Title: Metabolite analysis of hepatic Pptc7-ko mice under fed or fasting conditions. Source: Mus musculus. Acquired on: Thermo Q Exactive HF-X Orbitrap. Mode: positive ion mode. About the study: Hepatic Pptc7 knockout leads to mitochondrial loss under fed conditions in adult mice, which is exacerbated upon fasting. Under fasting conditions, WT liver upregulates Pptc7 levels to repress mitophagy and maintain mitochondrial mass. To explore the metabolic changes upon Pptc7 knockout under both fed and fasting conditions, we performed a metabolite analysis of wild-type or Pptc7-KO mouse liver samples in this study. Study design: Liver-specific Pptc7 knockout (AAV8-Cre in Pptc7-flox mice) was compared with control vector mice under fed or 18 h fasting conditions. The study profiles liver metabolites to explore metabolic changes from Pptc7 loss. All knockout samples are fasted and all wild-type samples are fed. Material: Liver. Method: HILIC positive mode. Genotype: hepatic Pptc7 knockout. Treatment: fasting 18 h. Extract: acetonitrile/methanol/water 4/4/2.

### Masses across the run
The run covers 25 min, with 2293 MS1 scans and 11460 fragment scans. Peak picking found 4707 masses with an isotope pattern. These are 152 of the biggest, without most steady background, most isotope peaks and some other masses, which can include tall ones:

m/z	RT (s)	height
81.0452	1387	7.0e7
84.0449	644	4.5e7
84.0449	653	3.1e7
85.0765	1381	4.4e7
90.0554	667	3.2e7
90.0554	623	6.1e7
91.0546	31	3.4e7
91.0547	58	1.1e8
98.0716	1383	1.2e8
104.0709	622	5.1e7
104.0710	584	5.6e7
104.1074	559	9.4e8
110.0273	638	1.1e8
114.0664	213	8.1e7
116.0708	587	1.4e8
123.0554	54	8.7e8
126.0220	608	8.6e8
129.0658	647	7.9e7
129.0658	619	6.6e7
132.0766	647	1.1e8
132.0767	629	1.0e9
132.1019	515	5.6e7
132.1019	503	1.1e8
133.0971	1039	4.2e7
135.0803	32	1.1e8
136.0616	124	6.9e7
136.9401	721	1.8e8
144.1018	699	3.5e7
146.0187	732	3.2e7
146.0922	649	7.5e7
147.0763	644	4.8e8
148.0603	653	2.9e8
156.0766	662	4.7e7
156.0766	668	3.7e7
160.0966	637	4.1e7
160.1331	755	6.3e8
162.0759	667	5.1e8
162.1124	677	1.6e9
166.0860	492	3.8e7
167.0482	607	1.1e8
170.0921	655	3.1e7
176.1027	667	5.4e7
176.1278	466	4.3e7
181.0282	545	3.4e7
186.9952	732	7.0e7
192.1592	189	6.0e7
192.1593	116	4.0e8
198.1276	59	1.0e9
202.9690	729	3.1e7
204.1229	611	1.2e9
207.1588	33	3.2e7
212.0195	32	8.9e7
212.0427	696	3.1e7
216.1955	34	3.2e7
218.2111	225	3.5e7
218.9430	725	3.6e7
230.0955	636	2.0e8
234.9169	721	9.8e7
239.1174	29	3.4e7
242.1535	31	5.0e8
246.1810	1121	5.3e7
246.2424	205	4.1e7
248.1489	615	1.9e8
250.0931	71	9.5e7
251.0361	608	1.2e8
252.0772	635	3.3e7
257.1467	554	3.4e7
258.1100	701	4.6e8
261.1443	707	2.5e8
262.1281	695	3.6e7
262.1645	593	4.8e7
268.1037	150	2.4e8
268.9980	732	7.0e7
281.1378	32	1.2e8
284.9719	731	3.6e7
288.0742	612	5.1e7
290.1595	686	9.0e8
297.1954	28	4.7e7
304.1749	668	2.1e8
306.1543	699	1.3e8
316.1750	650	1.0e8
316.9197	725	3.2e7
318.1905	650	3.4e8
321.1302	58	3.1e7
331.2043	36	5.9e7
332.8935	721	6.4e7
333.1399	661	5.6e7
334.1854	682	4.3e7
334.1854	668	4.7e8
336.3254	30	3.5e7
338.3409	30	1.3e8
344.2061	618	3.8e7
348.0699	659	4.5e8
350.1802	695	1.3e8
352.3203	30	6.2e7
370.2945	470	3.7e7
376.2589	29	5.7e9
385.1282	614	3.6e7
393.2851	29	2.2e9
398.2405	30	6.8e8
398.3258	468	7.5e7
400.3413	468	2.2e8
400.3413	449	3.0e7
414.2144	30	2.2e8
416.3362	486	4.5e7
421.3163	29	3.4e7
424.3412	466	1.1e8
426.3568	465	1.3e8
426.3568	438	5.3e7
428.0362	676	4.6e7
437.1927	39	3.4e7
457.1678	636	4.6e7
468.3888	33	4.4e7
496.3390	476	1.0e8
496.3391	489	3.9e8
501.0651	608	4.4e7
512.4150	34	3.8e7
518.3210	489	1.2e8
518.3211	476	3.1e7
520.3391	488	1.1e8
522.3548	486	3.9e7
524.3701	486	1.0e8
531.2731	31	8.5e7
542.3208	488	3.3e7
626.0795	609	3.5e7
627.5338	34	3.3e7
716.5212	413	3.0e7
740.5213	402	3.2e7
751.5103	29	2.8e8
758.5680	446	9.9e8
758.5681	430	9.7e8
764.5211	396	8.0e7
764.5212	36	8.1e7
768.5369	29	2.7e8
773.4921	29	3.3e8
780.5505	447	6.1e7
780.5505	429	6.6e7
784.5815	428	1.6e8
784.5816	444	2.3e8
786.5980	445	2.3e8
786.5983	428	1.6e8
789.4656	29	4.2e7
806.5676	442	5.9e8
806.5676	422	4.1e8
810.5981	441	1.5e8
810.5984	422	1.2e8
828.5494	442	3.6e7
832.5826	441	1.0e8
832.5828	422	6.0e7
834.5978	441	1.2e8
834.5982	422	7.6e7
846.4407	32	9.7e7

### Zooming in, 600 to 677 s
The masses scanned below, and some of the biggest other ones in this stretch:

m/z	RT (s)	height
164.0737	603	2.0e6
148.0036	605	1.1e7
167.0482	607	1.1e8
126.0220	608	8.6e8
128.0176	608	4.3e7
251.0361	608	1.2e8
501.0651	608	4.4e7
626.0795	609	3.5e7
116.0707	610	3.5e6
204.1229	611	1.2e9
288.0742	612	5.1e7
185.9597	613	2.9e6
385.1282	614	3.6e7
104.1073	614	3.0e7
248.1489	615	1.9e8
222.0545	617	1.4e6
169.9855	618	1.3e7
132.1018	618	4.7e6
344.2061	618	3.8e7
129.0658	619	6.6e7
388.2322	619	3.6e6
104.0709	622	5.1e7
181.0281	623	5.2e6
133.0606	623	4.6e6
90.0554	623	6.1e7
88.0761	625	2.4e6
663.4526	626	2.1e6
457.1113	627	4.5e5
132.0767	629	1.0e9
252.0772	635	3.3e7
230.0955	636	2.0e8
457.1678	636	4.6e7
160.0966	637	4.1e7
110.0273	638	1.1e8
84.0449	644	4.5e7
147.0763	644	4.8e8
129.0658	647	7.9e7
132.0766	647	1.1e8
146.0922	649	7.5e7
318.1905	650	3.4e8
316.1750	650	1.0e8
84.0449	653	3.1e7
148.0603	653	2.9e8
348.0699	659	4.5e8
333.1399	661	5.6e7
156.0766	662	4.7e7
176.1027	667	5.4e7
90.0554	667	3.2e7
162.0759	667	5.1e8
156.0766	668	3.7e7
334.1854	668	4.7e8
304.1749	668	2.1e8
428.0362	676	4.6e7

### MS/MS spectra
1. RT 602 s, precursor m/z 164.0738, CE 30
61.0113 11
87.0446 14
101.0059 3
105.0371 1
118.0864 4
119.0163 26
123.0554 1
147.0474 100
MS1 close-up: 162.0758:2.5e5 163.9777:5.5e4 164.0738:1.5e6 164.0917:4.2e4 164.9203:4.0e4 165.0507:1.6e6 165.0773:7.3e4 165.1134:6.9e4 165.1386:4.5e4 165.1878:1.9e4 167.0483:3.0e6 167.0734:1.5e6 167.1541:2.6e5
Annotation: Ion formula C6H14NO2S+; adduct and structure open. Estimated probability 1.00. Likely class: Carboxylic acids and derivatives.
Peaks:
- 61.0113: C2H5S+
- 87.0446: C4H7O2+ (C2H7NS lost)
- 118.0864: C5H12NO2+ (CH2S lost)
- 119.0163: C4H7O2S+ (C2H7N lost)
- 147.0474: C6H11O2S+ (NH3 lost)

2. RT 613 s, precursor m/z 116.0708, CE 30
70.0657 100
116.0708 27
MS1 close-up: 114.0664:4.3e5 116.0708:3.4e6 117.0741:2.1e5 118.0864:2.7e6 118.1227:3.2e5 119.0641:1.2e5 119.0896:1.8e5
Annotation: Best structure, with high confidence: Proline, O=C(O)C1CCCN1 (C5H9NO2, [M+H]+). Estimated probability 0.90. Likely class: Carboxylic acids and derivatives. This scan alone may not settle the call.
Peaks:
- 70.0657: C4H8N+ pyrrolinium (proline/pyrrolidine immonium)
- 116.0708: C5H10NO2+ (precursor)
Ranked candidates for C5H9NO2 [M+H]+:
- Proline, O=C(O)C1CCCN1, p=0.90
- none of these, p=0.10

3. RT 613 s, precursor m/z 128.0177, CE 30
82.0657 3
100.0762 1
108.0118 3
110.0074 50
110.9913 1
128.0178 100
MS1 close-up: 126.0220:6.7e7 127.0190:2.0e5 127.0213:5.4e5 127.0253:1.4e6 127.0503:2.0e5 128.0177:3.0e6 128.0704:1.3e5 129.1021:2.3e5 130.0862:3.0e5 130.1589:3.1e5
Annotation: Ion formula probably C2H7FNO2S+. Estimated probability 0.58.
Peaks:
- 108.0118: C2H6NO2S+ (HF lost)
- 110.0074: C2H5FNOS+ (H2O lost)
- 128.0178: C2H7FNO2S+ (precursor)
Ranked candidates for C2H6FNO2S [M+H]+:
- 2-aminoethanesulfonyl fluoride, NCCS(=O)(=O)F, p=0.33
- none of these, p=0.67

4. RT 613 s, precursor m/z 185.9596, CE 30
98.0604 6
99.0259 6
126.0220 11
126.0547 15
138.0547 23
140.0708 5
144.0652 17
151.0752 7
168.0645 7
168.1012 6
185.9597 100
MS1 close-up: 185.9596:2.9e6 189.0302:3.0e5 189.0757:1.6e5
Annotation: No confident formula. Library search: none.

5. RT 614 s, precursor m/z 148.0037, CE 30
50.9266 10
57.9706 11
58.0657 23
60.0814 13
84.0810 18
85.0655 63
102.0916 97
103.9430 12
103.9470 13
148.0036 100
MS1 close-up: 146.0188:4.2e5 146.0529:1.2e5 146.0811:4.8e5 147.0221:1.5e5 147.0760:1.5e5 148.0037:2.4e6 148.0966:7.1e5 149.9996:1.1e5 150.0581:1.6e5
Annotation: Ion formula probably C2H7NNaO3S+. This scan alone may not settle the call.

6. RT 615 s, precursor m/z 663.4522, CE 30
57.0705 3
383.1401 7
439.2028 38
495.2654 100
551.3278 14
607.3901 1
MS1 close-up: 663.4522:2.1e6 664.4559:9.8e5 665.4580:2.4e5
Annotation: [M+H]+ of C42H63O4P; best candidate, uncertain: Tris(2,4-di-tert-butylphenyl)phosphate, CC(C)(C)c1ccc(OP(=O)(Oc2ccc(C(C)(C)C)cc2C(C)(C)C)Oc2ccc(C(C)(C)C)cc2C(C)(C)C)c(C(C)(C)C)c1. Estimated probability 0.51. Likely class: Organic phosphoric acids and derivatives.
Peaks:
- 383.1401: C22H24O4P+
- 439.2028: C26H32O4P+
- 495.2654: C30H40O4P+
- 551.3278: C34H48O4P+
Ranked candidates for C42H63O4P [M+H]+:
- Tris(2,4-di-tert-butylphenyl)phosphate, CC(C)(C)c1ccc(OP(=O)(Oc2ccc(C(C)(C)C)cc2C(C)(C)C)Oc2ccc(C(C)(C)C)cc2C(C)(C)C)c(C(C)(C)C)c1, p=0.51
- tris(3,5-ditert-butylphenyl) phosphate, CC(C)(C)c1cc(OP(=O)(Oc2cc(C(C)(C)C)cc(C(C)(C)C)c2)Oc2cc(C(C)(C)C)cc(C(C)(C)C)c2)cc(C(C)(C)C)c1, p=0.04
- none of these, p=0.45

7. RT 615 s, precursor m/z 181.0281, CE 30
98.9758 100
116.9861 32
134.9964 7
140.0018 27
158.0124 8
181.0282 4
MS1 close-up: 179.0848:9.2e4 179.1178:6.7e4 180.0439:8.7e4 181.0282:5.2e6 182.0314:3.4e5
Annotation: Reads as calcium adduct ion (CaC6H9N2O2+). Estimated probability 0.89.

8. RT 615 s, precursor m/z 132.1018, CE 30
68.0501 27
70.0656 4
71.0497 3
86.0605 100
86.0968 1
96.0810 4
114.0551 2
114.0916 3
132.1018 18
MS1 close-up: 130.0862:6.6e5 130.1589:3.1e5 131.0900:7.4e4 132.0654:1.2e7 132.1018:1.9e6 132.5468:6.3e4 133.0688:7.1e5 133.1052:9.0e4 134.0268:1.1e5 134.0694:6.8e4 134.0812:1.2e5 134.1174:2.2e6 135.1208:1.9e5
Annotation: [M+H]+ of C6H13NO2; a weak lead is Leucine, CC(C)CC(N)C(=O)O or something close to it. Estimated probability 0.54. The spectrum may be mixed.
Peaks:
- 68.0501: C4H6N+
- 86.0605: C4H8NO+ (C2H6O lost)
- 132.1018: C6H14NO2+ (precursor)

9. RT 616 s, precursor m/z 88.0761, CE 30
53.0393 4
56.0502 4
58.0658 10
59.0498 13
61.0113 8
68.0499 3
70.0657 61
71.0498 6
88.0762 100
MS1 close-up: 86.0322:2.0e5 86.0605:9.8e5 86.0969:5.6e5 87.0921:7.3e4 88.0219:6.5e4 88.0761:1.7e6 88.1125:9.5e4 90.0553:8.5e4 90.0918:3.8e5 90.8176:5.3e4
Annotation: Likely formula C4H9NO ([M+H]+, ion C4H10NO+). Estimated probability 0.85.
Peaks:
- 53.0393: C4H5+ (H2O + NH3 lost)
- 56.0502: C3H6N+ (CH4O lost)
- 58.0658: C3H8N+ (CH2O lost)
- 59.0498: C3H7O+ (CH3N lost)
- 70.0657: C4H8N+ (H2O lost)
- 71.0498: C4H7O+ (NH3 lost)
- 88.0762: C4H10NO+ (precursor)
Ranked candidates for C4H9NO [M+H]+:
- 3-aminobut-3-en-2-ol, C=C(N)C(C)O, p=0.12
- 1-aminobut-3-en-1-ol, C=CCC(N)O, p=0.04
- 2-methylazetidin-2-ol, CC1(O)CCN1, p=0.04
- none of these, p=0.80

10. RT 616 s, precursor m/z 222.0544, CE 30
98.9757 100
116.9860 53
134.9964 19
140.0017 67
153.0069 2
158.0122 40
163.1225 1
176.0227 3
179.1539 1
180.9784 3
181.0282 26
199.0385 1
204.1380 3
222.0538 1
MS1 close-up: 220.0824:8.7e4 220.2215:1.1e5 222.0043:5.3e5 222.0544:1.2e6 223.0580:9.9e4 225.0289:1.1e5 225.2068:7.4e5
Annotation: Reads as calcium adduct ion (CaC8H12N3O2+). Estimated probability 0.70.

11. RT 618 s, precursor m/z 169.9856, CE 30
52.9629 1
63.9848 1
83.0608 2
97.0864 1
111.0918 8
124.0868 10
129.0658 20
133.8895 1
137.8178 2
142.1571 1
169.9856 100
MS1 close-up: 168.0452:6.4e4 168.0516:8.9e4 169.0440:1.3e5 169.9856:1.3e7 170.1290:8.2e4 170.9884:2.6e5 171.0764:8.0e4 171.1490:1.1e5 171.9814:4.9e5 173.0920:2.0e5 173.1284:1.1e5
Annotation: No confident formula. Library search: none.

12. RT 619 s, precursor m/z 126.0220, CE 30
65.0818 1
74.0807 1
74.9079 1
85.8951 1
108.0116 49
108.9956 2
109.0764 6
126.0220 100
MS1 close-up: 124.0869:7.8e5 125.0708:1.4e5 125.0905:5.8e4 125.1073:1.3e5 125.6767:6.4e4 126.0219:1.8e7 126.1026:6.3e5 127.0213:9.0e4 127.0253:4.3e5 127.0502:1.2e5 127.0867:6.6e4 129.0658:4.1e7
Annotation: Likely Taurine, NCCS(=O)(=O)O or a close isomer (C2H7NO3S, [M+H]+). Estimated probability 0.84. Likely class: Organic sulfonic acids and derivatives.
Peaks:
- 108.0116: C2H6NO2S+ (H2O lost)
- 108.9956: C2H5O3S+ (NH3 lost)
- 126.0220: C2H8NO3S+ (precursor)
Ranked candidates for C2H7NO3S [M+H]+:
- Taurine, NCCS(=O)(=O)O, p=0.47
- none of these, p=0.53

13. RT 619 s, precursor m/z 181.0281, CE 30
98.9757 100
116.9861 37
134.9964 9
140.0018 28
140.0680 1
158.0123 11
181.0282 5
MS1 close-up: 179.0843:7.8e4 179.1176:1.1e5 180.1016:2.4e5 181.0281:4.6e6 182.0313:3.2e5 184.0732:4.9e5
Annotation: Reads as calcium adduct ion (CaC6H9N2O2+). Estimated probability 0.89.

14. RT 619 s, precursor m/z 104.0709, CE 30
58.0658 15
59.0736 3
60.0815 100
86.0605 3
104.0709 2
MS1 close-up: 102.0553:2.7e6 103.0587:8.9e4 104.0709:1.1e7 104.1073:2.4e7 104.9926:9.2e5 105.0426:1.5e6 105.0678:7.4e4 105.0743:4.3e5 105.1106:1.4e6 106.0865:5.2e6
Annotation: Likely formula C4H9NO2 ([M+H]+, ion C4H10NO2+). Estimated probability 0.74. The spectrum may be mixed.
Peaks:
- 58.0658: C3H8N+ (CH2O2 lost)
- 60.0815: C3H10N+ (CO2 lost)
- 104.0709: C4H10NO2+ (precursor)

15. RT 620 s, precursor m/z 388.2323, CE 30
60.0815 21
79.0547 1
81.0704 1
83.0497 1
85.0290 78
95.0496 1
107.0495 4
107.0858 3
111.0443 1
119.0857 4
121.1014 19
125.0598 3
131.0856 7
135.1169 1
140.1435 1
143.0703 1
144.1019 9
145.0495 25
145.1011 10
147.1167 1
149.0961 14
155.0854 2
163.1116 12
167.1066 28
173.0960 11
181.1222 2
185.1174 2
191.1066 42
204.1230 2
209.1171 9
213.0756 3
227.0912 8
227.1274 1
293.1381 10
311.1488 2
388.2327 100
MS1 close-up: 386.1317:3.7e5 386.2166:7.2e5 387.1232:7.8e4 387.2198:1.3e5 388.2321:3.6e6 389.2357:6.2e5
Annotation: Ion formula C19H34NO7+; adduct and structure open. Estimated probability 0.99. Likely class: Fatty Acyls.
Peaks:
- 60.0815: C3H10N+
- 85.0290: C4H5O2+
- 107.0495: C7H7O+
- 119.0857: C9H11+
- 121.1014: C9H13+
- 131.0856: C10H11+
- 144.1019: C7H14NO2+
- 145.0495: C6H9O4+
- 145.1011: C11H13+
- 149.0961: C10H13O+
- 163.1116: C11H15O+
- 167.1066: C10H15O2+
- 173.0960: C12H13O+
- 191.1066: C12H15O2+
- 209.1171: C12H17O3+
- 227.0912: C11H15O5+
- 293.1381: C16H21O5+
- 388.2327: C19H34NO7+ (precursor)

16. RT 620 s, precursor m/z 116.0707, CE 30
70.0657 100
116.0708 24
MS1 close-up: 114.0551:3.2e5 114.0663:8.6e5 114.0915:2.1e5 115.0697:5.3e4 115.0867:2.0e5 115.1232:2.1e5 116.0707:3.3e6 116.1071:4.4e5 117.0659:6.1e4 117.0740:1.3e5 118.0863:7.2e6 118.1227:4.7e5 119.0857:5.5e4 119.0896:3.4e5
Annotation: Best structure, with high confidence: Proline, O=C(O)C1CCCN1 (C5H9NO2, [M+H]+). Estimated probability 0.90. Likely class: Carboxylic acids and derivatives. This scan alone may not settle the call.
Peaks:
- 70.0657: C4H8N+ pyrrolinium (proline/pyrrolidine immonium)
- 116.0708: C5H10NO2+ (precursor)
Ranked candidates for C5H9NO2 [M+H]+:
- Proline, O=C(O)C1CCCN1, p=0.90
- none of these, p=0.10

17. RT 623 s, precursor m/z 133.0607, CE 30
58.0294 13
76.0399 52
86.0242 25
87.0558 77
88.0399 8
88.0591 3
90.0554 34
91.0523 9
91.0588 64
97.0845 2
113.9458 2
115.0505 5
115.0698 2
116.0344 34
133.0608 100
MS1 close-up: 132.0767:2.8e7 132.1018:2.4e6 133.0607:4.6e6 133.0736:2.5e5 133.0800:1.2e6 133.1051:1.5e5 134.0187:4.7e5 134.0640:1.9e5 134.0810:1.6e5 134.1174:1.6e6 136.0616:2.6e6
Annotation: Likely formula C4H8N2O3 ([M+H]+, ion C4H9N2O3+). Estimated probability 1.00.
Peaks:
- 58.0294: C2H4NO+ (C2H5NO2 lost)
- 76.0399: C2H6NO2+ (C2H3NO lost)
- 86.0242: C3H4NO2+ (CH5NO lost)
- 87.0558: C3H7N2O+ (CH2O2 lost)
- 88.0399: C3H6NO2+ (CH3NO lost)
- 90.0554: C3H8NO2+ (HNCO lost)
- 115.0505: C4H7N2O2+ (H2O lost)
- 116.0344: C4H6NO3+ (NH3 lost)
- 133.0608: C4H9N2O3+ (precursor)

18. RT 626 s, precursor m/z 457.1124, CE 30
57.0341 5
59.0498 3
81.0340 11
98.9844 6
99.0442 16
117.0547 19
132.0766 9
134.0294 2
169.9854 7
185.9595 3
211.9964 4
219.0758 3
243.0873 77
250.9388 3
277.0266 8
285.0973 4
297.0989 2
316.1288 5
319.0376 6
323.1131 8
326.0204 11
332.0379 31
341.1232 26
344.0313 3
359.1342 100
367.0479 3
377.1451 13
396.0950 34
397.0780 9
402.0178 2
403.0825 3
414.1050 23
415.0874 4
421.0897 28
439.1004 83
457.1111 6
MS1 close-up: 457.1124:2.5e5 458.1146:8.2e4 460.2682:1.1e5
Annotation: [M+H]+ of C17H21N4O9P, probably flavin mononucleotide, Cc1cc2nc3c(O)nc(=O)nc-3n(CC(O)C(O)C(O)COP(=O)(O)O)c2cc1C.

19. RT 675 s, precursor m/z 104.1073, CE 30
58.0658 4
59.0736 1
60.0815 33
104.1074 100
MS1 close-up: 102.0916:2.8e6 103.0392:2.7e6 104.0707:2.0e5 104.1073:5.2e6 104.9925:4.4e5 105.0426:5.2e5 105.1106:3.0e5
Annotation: Best structure, with high confidence: Choline, C[N+](C)(C)CCO (C5H14NO, [M]+). Estimated probability 0.93. Likely class: Organonitrogen compounds.
Peaks:
- 58.0658: C3H8N+ dimethyliminium
- 60.0815: C3H10N+ protonated trimethylamine
- 104.1074: C5H14NO+ (precursor)
Ranked candidates for C5H14NO [M]+:
- Choline, C[N+](C)(C)CCO, p=0.93
- none of these, p=0.07

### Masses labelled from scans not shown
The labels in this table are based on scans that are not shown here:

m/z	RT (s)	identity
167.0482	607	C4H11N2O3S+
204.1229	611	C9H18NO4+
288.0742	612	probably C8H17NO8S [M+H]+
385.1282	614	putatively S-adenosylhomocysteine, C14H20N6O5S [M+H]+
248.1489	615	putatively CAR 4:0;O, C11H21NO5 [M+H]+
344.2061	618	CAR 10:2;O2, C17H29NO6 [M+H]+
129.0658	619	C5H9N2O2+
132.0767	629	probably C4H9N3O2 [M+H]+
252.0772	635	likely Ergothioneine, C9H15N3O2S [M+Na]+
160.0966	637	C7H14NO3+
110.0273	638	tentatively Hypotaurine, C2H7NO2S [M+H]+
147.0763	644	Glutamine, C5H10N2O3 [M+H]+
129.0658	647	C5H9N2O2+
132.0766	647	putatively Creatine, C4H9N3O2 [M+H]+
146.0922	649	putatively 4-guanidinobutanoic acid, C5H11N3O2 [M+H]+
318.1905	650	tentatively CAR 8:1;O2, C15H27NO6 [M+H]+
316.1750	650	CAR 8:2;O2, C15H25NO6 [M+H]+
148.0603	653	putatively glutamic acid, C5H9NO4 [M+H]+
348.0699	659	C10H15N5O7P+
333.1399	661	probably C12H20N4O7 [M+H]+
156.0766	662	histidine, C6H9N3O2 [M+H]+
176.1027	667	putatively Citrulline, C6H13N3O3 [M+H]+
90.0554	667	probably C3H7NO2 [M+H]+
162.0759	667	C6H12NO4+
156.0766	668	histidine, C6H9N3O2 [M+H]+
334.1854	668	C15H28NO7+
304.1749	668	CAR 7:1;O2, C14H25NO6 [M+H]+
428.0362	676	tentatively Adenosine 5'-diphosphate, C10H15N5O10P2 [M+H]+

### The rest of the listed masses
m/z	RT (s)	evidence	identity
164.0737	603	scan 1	C6H14NO2S+
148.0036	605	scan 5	tentatively C2H7NNaO3S+
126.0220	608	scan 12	likely Taurine or an isomer, C2H7NO3S [M+H]+
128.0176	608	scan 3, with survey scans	probably an isotope peak of 126.0220, and not the ion that its scan alone suggests
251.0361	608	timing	probably [2M+H]+ of the molecule that gives 126.0220 (likely Taurine or an isomer)
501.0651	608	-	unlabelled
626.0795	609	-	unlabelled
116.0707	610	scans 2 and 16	likely Proline, C5H9NO2 [M+H]+
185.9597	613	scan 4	unlabelled
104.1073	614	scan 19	Choline, C5H14NO [M]+
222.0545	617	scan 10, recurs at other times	probably a calcium adduct ion (perhaps background, or a peak's tail)
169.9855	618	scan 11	unlabelled
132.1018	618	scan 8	tentatively Leucine or an isomer, C6H13NO2 [M+H]+ (the spectrum may be mixed)
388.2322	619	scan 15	C19H34NO7+
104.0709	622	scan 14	probably C4H9NO2 [M+H]+ (the spectrum may be mixed)
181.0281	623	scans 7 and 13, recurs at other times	probably a calcium adduct ion (perhaps background, or a peak's tail)
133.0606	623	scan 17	probably C4H8N2O3 [M+H]+
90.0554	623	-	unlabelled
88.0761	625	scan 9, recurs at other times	probably C4H9NO [M+H]+ (perhaps background, or a peak's tail)
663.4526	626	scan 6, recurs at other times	tentatively Tris(2,4-di-tert-butylphenyl)phosphate, C42H63O4P [M+H]+, usually a lab contaminant (perhaps background, or a peak's tail)
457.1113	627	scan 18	likely flavin mononucleotide, C17H21N4O9P [M+H]+
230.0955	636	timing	probably [M+H]+ of the molecule that gives 252.0772 (likely Ergothioneine)
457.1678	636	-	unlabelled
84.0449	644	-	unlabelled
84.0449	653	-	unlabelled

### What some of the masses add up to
- At 608 s, 2 masses probably come from one molecule, likely Taurine or an isomer (C2H7NO3S): 126.0220 [M+H]+ and 251.0361 [2M+H]+.
- At 635 s, 2 masses probably come from one molecule, likely Ergothioneine (C9H15N3O2S): 252.0772 [M+Na]+ and 230.0955 [M+H]+.